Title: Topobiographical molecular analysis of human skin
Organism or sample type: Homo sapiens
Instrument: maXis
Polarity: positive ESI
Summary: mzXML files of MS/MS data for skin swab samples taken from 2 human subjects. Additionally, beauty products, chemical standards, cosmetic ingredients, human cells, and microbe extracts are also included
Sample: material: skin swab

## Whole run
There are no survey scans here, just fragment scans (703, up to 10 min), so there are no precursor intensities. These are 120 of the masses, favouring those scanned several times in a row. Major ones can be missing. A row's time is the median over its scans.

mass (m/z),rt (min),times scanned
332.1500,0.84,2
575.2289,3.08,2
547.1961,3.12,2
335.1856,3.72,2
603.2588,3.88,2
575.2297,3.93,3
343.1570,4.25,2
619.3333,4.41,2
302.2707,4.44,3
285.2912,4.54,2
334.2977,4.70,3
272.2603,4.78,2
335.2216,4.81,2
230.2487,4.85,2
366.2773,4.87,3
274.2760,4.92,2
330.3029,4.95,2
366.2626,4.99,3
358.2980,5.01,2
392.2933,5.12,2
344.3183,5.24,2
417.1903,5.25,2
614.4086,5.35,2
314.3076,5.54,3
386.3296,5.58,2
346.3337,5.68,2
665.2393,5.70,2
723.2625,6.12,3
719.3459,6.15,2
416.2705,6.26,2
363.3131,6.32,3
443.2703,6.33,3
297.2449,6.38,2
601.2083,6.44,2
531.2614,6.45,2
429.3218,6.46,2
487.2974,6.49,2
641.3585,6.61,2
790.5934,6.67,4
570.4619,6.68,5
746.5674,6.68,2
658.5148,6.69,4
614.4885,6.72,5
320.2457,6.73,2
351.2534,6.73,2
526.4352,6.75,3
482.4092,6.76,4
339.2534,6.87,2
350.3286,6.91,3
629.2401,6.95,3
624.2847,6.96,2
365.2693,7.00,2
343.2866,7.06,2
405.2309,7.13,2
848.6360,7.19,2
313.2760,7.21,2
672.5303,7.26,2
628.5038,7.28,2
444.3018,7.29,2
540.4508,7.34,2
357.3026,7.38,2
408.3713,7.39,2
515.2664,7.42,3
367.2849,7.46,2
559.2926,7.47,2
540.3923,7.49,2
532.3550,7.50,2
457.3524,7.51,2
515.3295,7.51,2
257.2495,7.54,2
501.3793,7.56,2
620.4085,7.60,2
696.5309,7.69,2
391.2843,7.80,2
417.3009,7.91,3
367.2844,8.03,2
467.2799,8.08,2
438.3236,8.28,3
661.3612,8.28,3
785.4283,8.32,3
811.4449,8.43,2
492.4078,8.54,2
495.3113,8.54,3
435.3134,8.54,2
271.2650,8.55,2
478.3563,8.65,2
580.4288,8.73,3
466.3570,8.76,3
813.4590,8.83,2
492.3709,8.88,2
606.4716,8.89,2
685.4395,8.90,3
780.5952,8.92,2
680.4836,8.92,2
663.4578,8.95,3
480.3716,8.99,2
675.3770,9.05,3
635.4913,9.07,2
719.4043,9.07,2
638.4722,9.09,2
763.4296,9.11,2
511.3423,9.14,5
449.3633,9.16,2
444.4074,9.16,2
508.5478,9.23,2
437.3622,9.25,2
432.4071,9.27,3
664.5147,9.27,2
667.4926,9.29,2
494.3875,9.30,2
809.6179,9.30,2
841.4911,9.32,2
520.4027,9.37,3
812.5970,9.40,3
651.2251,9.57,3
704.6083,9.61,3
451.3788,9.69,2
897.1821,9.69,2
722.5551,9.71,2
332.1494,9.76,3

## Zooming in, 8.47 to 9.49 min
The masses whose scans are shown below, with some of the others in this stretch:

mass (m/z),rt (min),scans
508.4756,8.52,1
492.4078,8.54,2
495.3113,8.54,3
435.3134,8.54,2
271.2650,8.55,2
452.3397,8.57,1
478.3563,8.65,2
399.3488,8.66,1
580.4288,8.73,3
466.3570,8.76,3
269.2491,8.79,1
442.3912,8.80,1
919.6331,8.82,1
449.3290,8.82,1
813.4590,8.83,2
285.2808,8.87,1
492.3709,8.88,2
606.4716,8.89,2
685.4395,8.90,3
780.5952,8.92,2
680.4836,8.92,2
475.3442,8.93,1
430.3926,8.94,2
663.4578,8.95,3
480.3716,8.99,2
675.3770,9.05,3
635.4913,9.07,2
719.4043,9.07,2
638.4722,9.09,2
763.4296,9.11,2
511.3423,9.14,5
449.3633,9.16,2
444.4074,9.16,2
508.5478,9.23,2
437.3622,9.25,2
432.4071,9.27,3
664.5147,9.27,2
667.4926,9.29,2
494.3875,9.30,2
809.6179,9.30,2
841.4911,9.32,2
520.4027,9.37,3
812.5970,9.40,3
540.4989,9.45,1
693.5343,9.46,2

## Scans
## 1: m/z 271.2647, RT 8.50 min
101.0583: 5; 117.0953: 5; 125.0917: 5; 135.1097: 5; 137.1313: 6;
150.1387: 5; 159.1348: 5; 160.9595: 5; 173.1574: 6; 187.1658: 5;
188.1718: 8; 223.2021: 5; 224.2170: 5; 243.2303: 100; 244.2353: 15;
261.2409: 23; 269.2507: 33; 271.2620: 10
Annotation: Best ion formula, uncertain: C17H35O2+. Estimated probability 0.58.
Structure candidates for C17H34O2 [M+H]+, most likely first:
Ethyl pentadecanoate, CCCCCCCCCCCCCCC(=O)OCC (0.38)
other (0.62)
Peak assignments:
271.2620: C17H35O2+ (precursor)
243.2303: C15H31O2+
223.2021: C15H27O+
137.1313: C10H17+
101.0583: C5H9O2+

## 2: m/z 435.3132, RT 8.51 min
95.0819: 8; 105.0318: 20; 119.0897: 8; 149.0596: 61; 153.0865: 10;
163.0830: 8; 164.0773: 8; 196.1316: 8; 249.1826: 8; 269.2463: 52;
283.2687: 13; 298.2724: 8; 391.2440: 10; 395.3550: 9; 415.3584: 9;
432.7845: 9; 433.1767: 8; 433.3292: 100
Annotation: C26H43O5+; most likely C26H42O5 as [M+H]+. No structure assigned. A better scan would help confirm this. Estimated probability 0.82.
Structure candidates for C26H42O5 [M+H]+, most likely first:
CCCCCCCCCCCCCCC(=O)OCCOCCOC(=O)c1ccccc1 (in silico) (0.13)
other (0.87)
Peak assignments:
391.2440: C23H35O5+
269.2463: C17H33O2+
249.1826: C16H25O2+
149.0596: C9H9O2+
105.0318: C7H5O+

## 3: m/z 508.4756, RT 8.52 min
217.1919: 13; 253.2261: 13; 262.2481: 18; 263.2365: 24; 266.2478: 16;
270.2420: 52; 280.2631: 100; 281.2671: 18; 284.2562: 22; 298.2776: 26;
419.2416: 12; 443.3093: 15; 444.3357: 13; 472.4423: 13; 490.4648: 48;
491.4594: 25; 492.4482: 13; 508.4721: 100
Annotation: C32H62NO3+; most likely C32H61NO3 as [M+H]+. No structure assigned. Estimated probability 0.74.
Peak assignments:
508.4721: C32H62NO3+ (precursor)
490.4648: C32H60NO2+
284.2562: C17H34NO2+
280.2631: C18H34NO+
270.2420: C16H32NO2+
266.2478: C17H32NO+
263.2365: C18H31O+
217.1919: C16H25+

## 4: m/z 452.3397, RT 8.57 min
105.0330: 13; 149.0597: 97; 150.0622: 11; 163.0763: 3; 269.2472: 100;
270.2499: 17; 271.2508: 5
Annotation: Elutes with scan 2, and the two masses fit one molecule, C26H42O5, as [M+H]+ there and [M+NH4]+ here. The ion is then C26H46NO5+.
Structure candidates for C26H42O5 [M+NH4]+, most likely first:
CCCCCCCCCCCCCCC(=O)OCCOCCOC(=O)c1ccccc1 (in silico) (0.08)
CCCCCCCCCCCCCC(=O)OCC(C)OCCOC(=O)c1ccccc1 (in silico) (0.03)
other (0.89)
Peak assignments:
269.2472: C17H33O2+
149.0597: C9H9O2+
105.0330: C7H5O+

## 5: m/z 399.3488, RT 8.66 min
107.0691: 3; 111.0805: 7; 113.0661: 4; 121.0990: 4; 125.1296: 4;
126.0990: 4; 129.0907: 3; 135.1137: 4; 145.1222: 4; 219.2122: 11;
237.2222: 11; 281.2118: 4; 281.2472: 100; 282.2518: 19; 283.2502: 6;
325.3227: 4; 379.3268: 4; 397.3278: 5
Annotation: C24H47O4+; most likely C24H46O4 as [M+H]+. No structure assigned. Estimated probability 0.93.
Structure candidates for C24H46O4 [M+H]+, most likely first:
CCCCCCC=CCCCCCCCC(=O)OCCOCCOCCCC (in silico) (0.21)
other (0.79)
Peak assignments:
281.2472: C18H33O2+
237.2222: C16H29O+
111.0805: C7H11O+

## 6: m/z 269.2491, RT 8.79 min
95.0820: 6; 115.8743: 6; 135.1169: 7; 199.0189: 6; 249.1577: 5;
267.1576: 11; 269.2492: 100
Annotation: Best ion formula, uncertain: C17H33O2+. A better scan would help confirm this.

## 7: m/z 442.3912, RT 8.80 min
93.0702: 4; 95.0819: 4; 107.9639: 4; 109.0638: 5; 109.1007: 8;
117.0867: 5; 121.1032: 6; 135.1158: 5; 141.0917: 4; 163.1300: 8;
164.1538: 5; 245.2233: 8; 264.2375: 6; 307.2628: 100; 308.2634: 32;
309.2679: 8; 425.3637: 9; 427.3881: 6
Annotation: Best ion formula, uncertain: C26H52NO4+. A better scan would help confirm this. Some main peaks are unassigned, so the spectrum may be mixed.

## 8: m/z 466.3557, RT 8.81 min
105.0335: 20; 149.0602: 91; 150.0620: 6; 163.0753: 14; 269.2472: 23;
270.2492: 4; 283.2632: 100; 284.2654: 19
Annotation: Likely 2-(2-hexadecanoyloxyethoxy)ethyl benzoate, CCCCCCCCCCCCCCCC(=O)OCCOCCOC(=O)c1ccccc1 or a close isomer (C27H44O5, [M+NH4]+). Estimated probability 0.78.
Peak assignments:
283.2632: C18H35O2+
269.2472: C17H33O2+
163.0753: C10H11O2+
149.0602: C9H9O2+
105.0335: C7H5O+

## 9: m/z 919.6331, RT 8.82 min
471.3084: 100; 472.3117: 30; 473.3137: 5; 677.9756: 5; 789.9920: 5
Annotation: Elutes with scan 8, and the two masses fit one molecule, C27H44O5, as [M+NH4]+ there and [2M+Na]+ here. So this ion is probably C54H88NaO10+.

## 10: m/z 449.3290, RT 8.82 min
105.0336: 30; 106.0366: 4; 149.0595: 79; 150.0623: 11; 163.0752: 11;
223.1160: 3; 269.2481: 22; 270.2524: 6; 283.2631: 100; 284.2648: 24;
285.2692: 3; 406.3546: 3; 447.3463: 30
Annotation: Elutes with scan 8, and together they fit one molecule, C27H44O5, as [M+NH4]+ there and [M+H]+ here. Likely 2-(2-hexadecanoyloxyethoxy)ethyl benzoate, CCCCCCCCCCCCCCCC(=O)OCCOCCOC(=O)c1ccccc1 or a close isomer (C27H44O5, [M+H]+). Estimated probability 0.71.
Peak assignments:
283.2631: C18H35O2+
269.2481: C17H33O2+
163.0752: C10H11O2+
149.0595: C9H9O2+
105.0336: C7H5O+

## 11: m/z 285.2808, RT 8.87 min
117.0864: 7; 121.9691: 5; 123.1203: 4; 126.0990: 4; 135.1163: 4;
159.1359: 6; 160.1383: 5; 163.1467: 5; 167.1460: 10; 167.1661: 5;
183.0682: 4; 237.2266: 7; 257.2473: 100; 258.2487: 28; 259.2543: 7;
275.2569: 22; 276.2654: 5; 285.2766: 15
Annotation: Likely ethyl hexadecanoate, CCCCCCCCCCCCCCCC(=O)OCC or a close isomer (C18H36O2, [M+H]+). A better scan would help confirm this. Estimated probability 0.77.
Structure candidates for C18H36O2 [M+H]+, most likely first:
ethyl hexadecanoate, CCCCCCCCCCCCCCCC(=O)OCC (0.40)
stearic acid, CCCCCCCCCCCCCCCCCC(=O)O (0.06)
other (0.54)
Peak assignments:
285.2766: C18H37O2+ (precursor)
257.2473: C16H33O2+
159.1359: C9H19O2+

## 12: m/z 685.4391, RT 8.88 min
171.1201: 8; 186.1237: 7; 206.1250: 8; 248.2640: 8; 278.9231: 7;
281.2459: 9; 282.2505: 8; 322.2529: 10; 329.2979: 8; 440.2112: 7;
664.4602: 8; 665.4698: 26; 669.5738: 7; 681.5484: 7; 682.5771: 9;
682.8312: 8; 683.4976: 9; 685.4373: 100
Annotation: Best ion formula, uncertain: C42H63NaO4P+. Another ion of the same compound would help confirm this.

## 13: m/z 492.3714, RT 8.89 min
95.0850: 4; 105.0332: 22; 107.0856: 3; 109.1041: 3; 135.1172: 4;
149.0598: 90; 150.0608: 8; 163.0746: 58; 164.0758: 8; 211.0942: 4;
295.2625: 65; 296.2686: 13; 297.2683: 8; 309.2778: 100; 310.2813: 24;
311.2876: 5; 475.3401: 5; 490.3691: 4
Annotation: Tentatively 2-[2-[(Z)-octadec-9-enoyl]oxyethoxy]ethyl benzoate, CCCCCCCCC=CCCCCCCCC(=O)OCCOCCOC(=O)c1ccccc1 or a related isomer (C29H46O5, [M+NH4]+). Estimated probability 0.51. Likely class: Benzene and substituted derivatives.
Peak assignments:
475.3401: C29H47O5+
309.2778: C20H37O2+
295.2625: C19H35O2+
211.0942: C11H15O4+
163.0746: C10H11O2+
149.0598: C9H9O2+
105.0332: C7H5O+
95.0850: C7H11+

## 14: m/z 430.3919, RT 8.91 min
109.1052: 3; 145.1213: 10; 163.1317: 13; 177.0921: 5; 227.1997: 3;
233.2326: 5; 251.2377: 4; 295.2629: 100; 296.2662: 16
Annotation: Best ion formula, uncertain: C25H52NO4+. Some main peaks are unassigned, so the spectrum may be mixed.

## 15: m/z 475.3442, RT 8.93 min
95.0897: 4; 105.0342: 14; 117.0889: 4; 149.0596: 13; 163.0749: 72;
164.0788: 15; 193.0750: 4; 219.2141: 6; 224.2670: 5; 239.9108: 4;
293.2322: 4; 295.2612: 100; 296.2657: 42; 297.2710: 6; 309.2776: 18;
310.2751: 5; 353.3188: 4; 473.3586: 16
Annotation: Appears at about the same time as scan 13, and together they fit one molecule, C29H46O5, as [M+NH4]+ there and [M+H]+ here. So this ion is probably C29H47O5+.
Structure candidates for C29H46O5 [M+H]+, most likely first:
2-[2-[(Z)-octadec-9-enoyl]oxyethoxy]ethyl benzoate, CCCCCCCCC=CCCCCCCCC(=O)OCCOCCOC(=O)c1ccccc1 (0.44)
other (0.56)
Peak assignments:
309.2776: C20H37O2+
295.2612: C19H35O2+
293.2322: C15H33O5+
163.0749: C10H11O2+
149.0596: C9H9O2+
105.0342: C7H5O+

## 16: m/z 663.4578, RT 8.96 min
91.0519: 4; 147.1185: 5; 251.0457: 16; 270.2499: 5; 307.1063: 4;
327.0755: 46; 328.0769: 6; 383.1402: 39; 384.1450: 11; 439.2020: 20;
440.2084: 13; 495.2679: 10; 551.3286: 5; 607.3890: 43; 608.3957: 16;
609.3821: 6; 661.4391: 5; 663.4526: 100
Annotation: Likely Tris(2,4-di-tert-butylphenyl)phosphate, CC(C)(C)c1ccc(OP(=O)(Oc2ccc(C(C)(C)C)cc2C(C)(C)C)Oc2ccc(C(C)(C)C)cc2C(C)(C)C)c(C(C)(C)C)c1 (C42H63O4P, [M+H]+). Estimated probability 0.72.
Structure candidates for C42H63O4P [M+H]+, most likely first:
Tris(2,4-di-tert-butylphenyl)phosphate, CC(C)(C)c1ccc(OP(=O)(Oc2ccc(C(C)(C)C)cc2C(C)(C)C)Oc2ccc(C(C)(C)C)cc2C(C)(C)C)c(C(C)(C)C)c1 (0.72)
other (0.28)
Peak assignments:
663.4526: C42H64O4P+ (precursor)
607.3890: C38H56O4P+
551.3286: C34H48O4P+
495.2679: C30H40O4P+
439.2020: C26H32O4P+
383.1402: C22H24O4P+
307.1063: C16H20O4P+
91.0519: C7H7+

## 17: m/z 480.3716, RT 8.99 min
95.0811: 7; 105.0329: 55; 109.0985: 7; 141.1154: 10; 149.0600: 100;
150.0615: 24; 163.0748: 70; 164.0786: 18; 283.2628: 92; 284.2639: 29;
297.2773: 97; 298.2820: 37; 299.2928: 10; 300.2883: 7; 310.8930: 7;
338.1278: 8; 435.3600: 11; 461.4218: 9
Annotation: C28H50NO5+; most likely C28H46O5 as [M+NH4]+. No structure assigned. Estimated probability 0.93.
Peak assignments:
299.2928: C19H39O2+
297.2773: C19H37O2+
283.2628: C18H35O2+
163.0748: C10H11O2+
149.0600: C9H9O2+
105.0329: C7H5O+

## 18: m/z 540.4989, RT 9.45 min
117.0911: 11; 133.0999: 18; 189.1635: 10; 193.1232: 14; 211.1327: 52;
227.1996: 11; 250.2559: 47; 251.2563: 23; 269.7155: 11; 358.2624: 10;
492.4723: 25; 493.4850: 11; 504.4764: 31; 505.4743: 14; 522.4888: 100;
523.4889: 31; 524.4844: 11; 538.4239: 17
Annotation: Ion formula C33H66NO4+; adduct and structure open. Estimated probability 0.97.
Peak assignments:
522.4888: C33H64NO3+
504.4764: C33H62NO2+
492.4723: C32H62NO2+
227.1996: C14H27O2+
211.1327: C12H19O3+
193.1232: C12H17O2+
189.1635: C14H21+
133.0999: C10H13+
117.0911: C6H13O2+

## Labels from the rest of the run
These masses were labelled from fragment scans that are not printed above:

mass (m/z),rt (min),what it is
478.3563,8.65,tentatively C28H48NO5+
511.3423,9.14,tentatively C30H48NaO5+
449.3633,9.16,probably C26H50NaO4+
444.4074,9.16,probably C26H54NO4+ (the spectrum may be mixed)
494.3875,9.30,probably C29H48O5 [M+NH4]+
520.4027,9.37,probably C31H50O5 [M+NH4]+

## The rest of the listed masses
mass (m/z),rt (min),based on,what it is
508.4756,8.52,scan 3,probably C32H61NO3 [M+H]+
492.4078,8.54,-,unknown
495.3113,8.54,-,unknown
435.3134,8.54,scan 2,probably C26H42O5 [M+H]+
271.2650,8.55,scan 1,tentatively C17H35O2+
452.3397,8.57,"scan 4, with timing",probably [M+NH4]+ of the molecule that gives 435.3134 (C26H42O5)
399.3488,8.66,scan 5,probably C24H46O4 [M+H]+
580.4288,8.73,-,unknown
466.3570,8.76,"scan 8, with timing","probably [M+NH4]+ of the molecule that gives 449.3290 (likely 2-(2-hexadecanoyloxyethoxy)ethyl benzoate or an isomer), usually a lab contaminant"
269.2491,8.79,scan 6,tentatively C17H33O2+
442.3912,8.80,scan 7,tentatively C26H52NO4+ (the spectrum may be mixed)
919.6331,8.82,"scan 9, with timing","probably [2M+Na]+ of the molecule that gives 449.3290 (likely 2-(2-hexadecanoyloxyethoxy)ethyl benzoate or an isomer), usually a lab contaminant"
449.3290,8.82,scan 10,"likely 2-(2-hexadecanoyloxyethoxy)ethyl benzoate or an isomer, C27H44O5 [M+H]+, usually a lab contaminant"
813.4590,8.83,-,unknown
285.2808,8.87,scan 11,"likely ethyl hexadecanoate or an isomer, C18H36O2 [M+H]+"
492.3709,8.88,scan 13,"tentatively 2-[2-[(Z)-octadec-9-enoyl]oxyethoxy]ethyl benzoate or an isomer, C29H46O5 [M+NH4]+, usually a lab contaminant"
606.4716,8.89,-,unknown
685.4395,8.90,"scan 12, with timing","probably [M+Na]+ of the molecule that gives 663.4578 (likely Tris(2,4-di-tert-butylphenyl)phosphate), usually a lab contaminant"
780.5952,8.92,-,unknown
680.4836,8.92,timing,"probably [M+NH4]+ of the molecule that gives 663.4578 (likely Tris(2,4-di-tert-butylphenyl)phosphate), usually a lab contaminant"
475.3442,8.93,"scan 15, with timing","probably [M+H]+ of the molecule that gives 492.3709 (C29H46O5), usually a lab contaminant"
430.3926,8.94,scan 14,tentatively C25H52NO4+ (the spectrum may be mixed)
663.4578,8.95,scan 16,"likely Tris(2,4-di-tert-butylphenyl)phosphate, C42H63O4P [M+H]+, usually a lab contaminant"
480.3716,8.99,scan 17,probably C28H46O5 [M+NH4]+
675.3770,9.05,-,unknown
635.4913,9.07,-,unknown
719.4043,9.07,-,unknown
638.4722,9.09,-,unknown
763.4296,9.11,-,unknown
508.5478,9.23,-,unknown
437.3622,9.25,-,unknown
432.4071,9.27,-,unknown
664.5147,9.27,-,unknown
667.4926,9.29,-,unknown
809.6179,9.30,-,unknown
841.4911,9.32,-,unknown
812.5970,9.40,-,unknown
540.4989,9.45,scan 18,C33H66NO4+
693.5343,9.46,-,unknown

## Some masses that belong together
- At 8.54 min, 2 masses probably come from one molecule, C26H42O5: 435.3134 [M+H]+ and 452.3397 [M+NH4]+.
- At 8.82 min, 3 masses probably come from one molecule, likely 2-(2-hexadecanoyloxyethoxy)ethyl benzoate or an isomer (C27H44O5), usually a lab contaminant: 449.3290 [M+H]+, 466.3570 [M+NH4]+ and 919.6331 [2M+Na]+.
- At 8.88 min, 2 masses probably come from one molecule, tentatively 2-[2-[(Z)-octadec-9-enoyl]oxyethoxy]ethyl benzoate or an isomer (C29H46O5), usually a lab contaminant: 492.3709 [M+NH4]+ and 475.3442 [M+H]+.
- At 8.95 min, 3 masses probably come from one molecule, likely Tris(2,4-di-tert-butylphenyl)phosphate (C42H63O4P), usually a lab contaminant: 663.4578 [M+H]+, 685.4395 [M+Na]+ and 680.4836 [M+NH4]+.